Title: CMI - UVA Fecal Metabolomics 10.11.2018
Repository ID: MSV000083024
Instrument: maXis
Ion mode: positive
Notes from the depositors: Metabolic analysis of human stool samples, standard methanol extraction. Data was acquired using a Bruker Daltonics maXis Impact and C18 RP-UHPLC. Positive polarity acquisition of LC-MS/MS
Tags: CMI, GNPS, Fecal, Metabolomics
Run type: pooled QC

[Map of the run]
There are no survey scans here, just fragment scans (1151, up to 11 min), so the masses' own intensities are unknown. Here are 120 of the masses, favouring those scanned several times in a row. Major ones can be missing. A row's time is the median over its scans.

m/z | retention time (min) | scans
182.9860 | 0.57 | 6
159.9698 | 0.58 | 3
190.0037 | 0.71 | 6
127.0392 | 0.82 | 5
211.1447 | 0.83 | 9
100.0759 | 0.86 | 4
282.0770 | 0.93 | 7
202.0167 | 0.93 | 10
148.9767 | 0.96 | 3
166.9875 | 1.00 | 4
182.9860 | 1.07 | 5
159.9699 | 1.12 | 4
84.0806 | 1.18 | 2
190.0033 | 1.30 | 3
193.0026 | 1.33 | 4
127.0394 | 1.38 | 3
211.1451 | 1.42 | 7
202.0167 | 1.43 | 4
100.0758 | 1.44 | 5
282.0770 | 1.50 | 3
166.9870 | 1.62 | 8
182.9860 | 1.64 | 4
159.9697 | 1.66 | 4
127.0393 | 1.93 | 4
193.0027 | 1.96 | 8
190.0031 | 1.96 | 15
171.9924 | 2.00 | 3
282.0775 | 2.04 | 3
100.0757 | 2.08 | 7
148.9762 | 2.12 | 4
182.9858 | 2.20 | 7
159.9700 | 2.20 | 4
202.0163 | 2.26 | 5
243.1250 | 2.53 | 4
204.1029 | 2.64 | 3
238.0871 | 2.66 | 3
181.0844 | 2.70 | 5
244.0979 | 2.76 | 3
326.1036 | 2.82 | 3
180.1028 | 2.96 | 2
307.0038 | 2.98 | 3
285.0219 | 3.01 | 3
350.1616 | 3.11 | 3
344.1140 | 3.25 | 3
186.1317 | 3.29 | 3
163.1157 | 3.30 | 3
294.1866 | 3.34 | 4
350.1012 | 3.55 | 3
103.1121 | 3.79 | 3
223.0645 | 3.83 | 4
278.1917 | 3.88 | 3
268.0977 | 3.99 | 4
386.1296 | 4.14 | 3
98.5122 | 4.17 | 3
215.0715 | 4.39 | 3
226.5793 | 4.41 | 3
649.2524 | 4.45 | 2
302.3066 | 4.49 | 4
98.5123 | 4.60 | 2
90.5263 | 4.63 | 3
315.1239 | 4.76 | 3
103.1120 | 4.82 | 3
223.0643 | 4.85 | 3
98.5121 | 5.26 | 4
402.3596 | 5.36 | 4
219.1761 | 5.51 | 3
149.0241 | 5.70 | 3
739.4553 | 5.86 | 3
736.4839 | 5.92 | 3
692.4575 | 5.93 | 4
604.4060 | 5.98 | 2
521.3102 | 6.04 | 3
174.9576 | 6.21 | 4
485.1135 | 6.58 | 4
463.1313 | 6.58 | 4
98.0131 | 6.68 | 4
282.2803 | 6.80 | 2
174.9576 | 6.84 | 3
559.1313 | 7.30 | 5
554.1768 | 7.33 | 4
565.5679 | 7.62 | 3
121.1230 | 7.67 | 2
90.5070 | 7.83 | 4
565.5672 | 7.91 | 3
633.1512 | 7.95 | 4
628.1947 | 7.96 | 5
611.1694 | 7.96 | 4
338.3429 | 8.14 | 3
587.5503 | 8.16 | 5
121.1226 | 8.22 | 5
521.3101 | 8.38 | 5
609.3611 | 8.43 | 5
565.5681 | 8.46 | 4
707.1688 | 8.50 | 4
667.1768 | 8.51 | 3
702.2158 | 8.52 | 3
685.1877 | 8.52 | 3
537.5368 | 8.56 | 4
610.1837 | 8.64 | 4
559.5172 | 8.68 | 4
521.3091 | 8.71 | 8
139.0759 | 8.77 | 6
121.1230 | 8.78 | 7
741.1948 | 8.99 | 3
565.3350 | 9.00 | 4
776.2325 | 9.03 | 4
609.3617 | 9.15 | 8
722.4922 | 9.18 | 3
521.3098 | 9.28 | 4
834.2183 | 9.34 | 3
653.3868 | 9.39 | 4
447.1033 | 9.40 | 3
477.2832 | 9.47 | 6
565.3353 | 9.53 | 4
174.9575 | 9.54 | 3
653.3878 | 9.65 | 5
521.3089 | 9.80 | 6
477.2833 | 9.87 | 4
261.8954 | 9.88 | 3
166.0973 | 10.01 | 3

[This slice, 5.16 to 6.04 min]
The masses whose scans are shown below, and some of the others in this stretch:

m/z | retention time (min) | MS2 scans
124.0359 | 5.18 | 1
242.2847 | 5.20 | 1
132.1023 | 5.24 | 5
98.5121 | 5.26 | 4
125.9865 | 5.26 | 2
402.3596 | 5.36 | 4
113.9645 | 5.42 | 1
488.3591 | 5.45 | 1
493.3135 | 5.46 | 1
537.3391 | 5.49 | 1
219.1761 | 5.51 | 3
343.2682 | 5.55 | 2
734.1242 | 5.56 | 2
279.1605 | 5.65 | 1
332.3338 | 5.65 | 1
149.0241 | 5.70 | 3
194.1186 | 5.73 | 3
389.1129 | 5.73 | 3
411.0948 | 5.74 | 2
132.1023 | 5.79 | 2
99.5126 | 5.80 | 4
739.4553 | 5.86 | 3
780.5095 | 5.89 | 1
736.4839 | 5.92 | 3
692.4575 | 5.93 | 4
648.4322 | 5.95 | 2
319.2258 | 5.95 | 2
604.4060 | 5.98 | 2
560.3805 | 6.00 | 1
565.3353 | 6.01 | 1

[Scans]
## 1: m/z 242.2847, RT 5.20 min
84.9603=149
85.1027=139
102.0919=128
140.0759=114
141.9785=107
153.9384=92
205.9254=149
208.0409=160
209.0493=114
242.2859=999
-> Ion formula probably C16H36N+.

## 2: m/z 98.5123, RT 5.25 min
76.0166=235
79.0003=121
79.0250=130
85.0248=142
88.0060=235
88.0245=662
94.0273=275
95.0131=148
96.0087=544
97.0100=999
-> No formula scored well. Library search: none.

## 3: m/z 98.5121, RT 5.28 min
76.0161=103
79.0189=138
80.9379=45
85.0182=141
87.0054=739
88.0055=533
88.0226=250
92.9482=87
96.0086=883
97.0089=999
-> No formula scored well. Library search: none.

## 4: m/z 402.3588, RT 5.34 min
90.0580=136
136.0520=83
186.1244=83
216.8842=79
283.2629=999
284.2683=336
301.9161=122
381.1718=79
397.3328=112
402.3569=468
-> Ion formula probably C23H48NO4+.
Peak assignments: m/z 402.3569 precursor; m/z 283.2629 C18H35O2+

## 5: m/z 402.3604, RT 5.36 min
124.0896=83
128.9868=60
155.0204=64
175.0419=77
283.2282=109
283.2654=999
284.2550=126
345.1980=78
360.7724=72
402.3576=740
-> Ion formula probably C23H48NO4+. A better scan would help confirm this.
Peak assignments: m/z 402.3576 precursor; m/z 283.2654 C18H35O2+

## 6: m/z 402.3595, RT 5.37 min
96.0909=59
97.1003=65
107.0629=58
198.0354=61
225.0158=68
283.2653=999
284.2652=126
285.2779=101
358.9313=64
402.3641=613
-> Formula candidates: C23H48NO4+ 0.49. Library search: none.

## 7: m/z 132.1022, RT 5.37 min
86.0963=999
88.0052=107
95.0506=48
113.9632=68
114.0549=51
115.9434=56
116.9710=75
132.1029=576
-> Tentatively Leucine, CC(C)CC(N)C(=O)O or a related isomer (C6H13NO2, [M+H]+). Likely class: Carboxylic acids and derivatives. A better scan would help confirm this.
Peak assignments: m/z 132.1029 precursor; m/z 86.0963 C5H12N+

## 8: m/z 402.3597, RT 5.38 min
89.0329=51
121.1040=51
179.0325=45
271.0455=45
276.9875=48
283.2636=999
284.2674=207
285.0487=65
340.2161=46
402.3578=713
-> Ion formula probably C23H48NO4+.
Peak assignments: m/z 402.3578 precursor; m/z 283.2636 C18H35O2+

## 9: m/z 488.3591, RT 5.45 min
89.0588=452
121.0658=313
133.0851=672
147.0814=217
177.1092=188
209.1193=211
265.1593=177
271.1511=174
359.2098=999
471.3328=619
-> Ion formula probably C26H50NO7+.
Peak assignments: m/z 471.3328 C26H47O7+; m/z 359.2098 C18H31O7+; m/z 265.1593 C19H21O+; m/z 209.1193 C15H15N+•; m/z 147.0814 C10H11O+; m/z 121.0658 C8H9O+
Candidates for C26H46O7 [M+NH4]+, with the chance of each: CC(C)(C)CC(C)(C)c1ccc(OCCOCCOCCOCCOCCOCCO)cc1 0.09; CCCCCCCCOCCOCCOCCOCCOCCOCCOc1ccccc1 0.08; CCCCCCCCc1ccc(OCCOCCOCCOCCOCCOCCO)cc1 0.05; other 0.78

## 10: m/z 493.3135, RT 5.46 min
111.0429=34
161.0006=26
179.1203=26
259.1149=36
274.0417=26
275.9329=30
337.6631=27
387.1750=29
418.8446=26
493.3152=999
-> Ion formula probably C26H46NaO7+. Another ion of the same compound would help confirm this.

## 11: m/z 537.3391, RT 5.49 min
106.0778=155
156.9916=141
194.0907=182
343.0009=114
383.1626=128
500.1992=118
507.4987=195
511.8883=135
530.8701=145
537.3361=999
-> Ion formula probably C28H50NaO8+. A better scan would help confirm this. Some main peaks are unassigned, so the spectrum may be mixed.

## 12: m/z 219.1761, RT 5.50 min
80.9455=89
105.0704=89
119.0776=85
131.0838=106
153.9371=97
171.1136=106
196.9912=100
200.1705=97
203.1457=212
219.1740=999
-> Ion formula probably C15H23O+. A better scan would help confirm this.

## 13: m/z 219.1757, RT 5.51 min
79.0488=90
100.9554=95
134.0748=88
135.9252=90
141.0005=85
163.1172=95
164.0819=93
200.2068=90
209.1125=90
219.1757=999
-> Ion formula probably C15H23O+. A better scan would help confirm this.

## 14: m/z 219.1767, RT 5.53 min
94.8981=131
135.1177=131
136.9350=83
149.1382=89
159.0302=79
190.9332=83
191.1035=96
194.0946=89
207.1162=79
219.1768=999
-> No formula scored well. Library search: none.

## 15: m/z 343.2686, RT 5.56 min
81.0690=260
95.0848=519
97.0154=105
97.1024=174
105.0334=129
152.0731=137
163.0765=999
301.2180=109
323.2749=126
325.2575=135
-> Mass differences fit H2O to 325.2575. No formula scored well. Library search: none.

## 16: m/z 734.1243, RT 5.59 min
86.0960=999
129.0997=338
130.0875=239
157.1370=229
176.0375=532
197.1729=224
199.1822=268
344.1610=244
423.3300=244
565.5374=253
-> No formula scored well. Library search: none.

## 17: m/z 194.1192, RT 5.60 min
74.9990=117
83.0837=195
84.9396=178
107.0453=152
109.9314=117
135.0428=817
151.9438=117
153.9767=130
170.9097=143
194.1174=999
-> Ion formula probably C11H16NO2+. A better scan would help confirm this.

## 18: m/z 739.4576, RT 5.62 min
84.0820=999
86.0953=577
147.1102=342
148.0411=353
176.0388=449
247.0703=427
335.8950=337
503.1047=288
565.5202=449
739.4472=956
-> No formula scored well. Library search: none.

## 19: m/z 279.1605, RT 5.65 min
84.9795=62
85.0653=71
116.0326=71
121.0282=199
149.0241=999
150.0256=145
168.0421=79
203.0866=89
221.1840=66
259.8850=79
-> Ion C16H23O4+, likely [M+H]+ of C16H22O4; structure open.
Peak assignments: m/z 149.0241 C8H5O3+; m/z 121.0282 C7H5O2+; m/z 85.0653 C5H9O+
Candidates for C16H22O4 [M+H]+, with the chance of each: Octyl hydrogen phthalate, CCCCCCCCOC(=O)c1ccccc1C(=O)O 0.09; Diisobutyl phthalate, CC(C)COC(=O)c1ccccc1C(=O)OCC(C)C 0.06; other 0.85

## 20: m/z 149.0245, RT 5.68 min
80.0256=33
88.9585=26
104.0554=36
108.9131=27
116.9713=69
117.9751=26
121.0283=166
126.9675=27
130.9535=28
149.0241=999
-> Composition C8H5O3+; not identified further. A better scan would help confirm this.

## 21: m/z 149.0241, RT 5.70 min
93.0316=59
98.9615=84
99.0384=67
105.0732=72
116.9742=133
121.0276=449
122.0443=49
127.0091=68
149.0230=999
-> Composition C8H5O3+; not identified further.

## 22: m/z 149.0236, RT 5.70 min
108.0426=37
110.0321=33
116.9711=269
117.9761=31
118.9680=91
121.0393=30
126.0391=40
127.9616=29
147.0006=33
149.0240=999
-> Composition C8H5O3+; not identified further. A better scan would help confirm this.

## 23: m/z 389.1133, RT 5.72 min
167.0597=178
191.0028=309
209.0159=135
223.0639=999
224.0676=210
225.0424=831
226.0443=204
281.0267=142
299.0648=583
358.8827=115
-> Likely siloxane background ion.

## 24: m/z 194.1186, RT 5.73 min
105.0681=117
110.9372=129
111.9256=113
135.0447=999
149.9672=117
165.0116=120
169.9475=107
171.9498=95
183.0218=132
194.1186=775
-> Ion formula probably C11H16NO2+.
Peak assignments: m/z 194.1186 precursor; m/z 135.0447 C8H7O2+

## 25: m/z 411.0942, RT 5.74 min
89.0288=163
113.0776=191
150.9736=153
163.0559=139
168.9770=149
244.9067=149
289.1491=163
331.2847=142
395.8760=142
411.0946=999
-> Ion formula probably C20H15F3N2NaO3+. Another ion of the same compound would help confirm this. Some main peaks are unassigned, so the spectrum may be mixed.

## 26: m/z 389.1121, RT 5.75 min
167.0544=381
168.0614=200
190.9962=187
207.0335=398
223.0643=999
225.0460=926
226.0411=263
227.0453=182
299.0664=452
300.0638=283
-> Likely siloxane background ion.

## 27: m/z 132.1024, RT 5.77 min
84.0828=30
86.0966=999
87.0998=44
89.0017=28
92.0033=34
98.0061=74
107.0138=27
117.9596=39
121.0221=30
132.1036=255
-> Ion C6H14NO2+, likely [M+H]+ of C6H13NO2; structure open. A better scan would help confirm this.
Peak assignments: m/z 132.1036 precursor; m/z 86.0966 C5H12N+
Candidates for C6H13NO2 [M+H]+, with the chance of each: Leucine, CC(C)CC(N)C(=O)O 0.47; Isoleucine, CCC(C)C(N)C(=O)O 0.06; other 0.47

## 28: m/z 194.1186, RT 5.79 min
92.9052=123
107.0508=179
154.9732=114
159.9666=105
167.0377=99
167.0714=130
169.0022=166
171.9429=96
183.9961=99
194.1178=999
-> Ion formula probably C11H16NO2+.

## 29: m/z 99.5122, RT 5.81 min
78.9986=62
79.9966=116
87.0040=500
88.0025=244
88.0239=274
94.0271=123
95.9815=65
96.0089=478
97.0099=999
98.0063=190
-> No formula scored well. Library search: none.

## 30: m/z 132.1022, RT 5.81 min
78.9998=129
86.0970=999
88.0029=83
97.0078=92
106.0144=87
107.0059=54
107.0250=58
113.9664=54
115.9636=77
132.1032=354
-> Ion C6H14NO2+, likely [M+H]+ of C6H13NO2; structure open. Likely class: Carboxylic acids and derivatives.
Peak assignments: m/z 132.1032 precursor; m/z 86.0970 C5H12N+
Candidates for C6H13NO2 [M+H]+, with the chance of each: Leucine, CC(C)CC(N)C(=O)O 0.30; Isoleucine, CCC(C)C(N)C(=O)O 0.03; other 0.67

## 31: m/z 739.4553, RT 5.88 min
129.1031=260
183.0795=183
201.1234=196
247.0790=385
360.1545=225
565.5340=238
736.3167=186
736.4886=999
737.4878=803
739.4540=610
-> No formula scored well. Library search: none.

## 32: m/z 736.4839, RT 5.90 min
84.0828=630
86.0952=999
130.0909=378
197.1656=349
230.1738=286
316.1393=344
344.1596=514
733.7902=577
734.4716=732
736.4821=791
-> No formula scored well. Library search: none.

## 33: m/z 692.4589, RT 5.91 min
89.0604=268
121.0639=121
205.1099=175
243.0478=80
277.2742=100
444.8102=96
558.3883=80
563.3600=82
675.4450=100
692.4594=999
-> No formula scored well. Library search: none.

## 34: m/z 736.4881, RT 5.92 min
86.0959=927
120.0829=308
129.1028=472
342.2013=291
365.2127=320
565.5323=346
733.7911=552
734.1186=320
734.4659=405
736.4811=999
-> No formula scored well. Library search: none.

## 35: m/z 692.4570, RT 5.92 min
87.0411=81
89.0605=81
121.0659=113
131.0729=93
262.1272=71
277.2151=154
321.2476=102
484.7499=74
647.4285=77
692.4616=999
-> Ion formula probably C35H66NO12+. This spectrum alone may not be enough to confirm it.

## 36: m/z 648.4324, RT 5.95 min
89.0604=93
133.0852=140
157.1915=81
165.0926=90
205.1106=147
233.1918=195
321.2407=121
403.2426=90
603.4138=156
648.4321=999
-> Ion formula probably C33H62NO11+. This spectrum alone may not be enough to confirm it.
Peak assignments: m/z 648.4321 precursor; m/z 603.4138 C32H59O10+; m/z 321.2407 C20H33O3+; m/z 233.1918 C16H25O+; m/z 205.1106 C12H15NO2+•; m/z 133.0852 C6H13O3+; m/z 89.0604 C4H9O2+

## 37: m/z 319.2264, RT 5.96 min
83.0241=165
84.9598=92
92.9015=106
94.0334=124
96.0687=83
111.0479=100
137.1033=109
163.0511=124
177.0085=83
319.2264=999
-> Ion formula probably C18H32NaO3+. Another ion of the same compound would help confirm this.

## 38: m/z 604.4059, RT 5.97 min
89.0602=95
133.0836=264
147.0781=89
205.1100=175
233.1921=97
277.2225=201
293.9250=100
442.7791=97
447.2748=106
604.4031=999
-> No formula scored well. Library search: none.

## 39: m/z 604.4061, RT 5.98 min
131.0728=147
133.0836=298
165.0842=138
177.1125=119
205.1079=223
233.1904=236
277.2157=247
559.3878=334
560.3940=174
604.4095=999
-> Ion formula probably C28H62NO10S+. This spectrum alone may not be enough to confirm it.

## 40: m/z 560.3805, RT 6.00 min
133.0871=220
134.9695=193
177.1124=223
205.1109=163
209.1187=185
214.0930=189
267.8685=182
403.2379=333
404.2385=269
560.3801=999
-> Ion formula probably C29H54NO9+. This spectrum alone may not be enough to confirm it.

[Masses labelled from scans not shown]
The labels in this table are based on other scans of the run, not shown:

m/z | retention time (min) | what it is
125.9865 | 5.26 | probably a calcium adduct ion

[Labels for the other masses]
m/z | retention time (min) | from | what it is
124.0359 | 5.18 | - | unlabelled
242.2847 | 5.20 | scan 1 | tentatively C16H36N+
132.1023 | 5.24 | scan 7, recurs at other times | tentatively Leucine or an isomer, C6H13NO2 [M+H]+ (perhaps background, or a peak's tail)
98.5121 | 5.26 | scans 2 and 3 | unlabelled
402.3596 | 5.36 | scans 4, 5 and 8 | tentatively C23H48NO4+
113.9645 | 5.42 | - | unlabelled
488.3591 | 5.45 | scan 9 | tentatively C26H50NO7+
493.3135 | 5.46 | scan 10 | tentatively C26H46NaO7+
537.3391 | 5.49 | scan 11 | tentatively C28H50NaO8+ (the spectrum may be mixed)
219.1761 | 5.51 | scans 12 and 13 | tentatively C15H23O+
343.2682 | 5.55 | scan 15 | unlabelled
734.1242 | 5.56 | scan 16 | unlabelled
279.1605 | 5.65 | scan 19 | probably C16H22O4 [M+H]+
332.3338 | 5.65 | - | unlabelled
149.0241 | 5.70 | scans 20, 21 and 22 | probably C8H5O3+
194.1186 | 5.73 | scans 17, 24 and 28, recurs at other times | tentatively C11H16NO2+ (perhaps background, or a peak's tail)
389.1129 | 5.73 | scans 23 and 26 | probably a siloxane background ion
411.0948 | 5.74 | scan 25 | tentatively C20H15F3N2NaO3+ (the spectrum may be mixed)
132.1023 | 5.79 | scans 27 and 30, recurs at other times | probably C6H13NO2 [M+H]+ (perhaps background, or a peak's tail)
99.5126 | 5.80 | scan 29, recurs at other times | unlabelled (perhaps background, or a peak's tail)
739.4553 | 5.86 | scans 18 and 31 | unlabelled
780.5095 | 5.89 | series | probably a PEG-type polymer or detergent, one of a series with steps of C2H4O
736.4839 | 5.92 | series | probably a PEG-type polymer or detergent, one of a series with steps of C2H4O
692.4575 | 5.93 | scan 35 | tentatively C35H66NO12+, in a PEG-type series, so probably a contaminant
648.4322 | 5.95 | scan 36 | tentatively C33H62NO11+, in a PEG-type series, so probably a contaminant
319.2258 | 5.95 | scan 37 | tentatively C18H32NaO3+
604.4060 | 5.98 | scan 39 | tentatively C28H62NO10S+, in a PEG-type series, so probably a contaminant
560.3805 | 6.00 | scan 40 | tentatively C29H54NO9+, in a PEG-type series, so probably a contaminant
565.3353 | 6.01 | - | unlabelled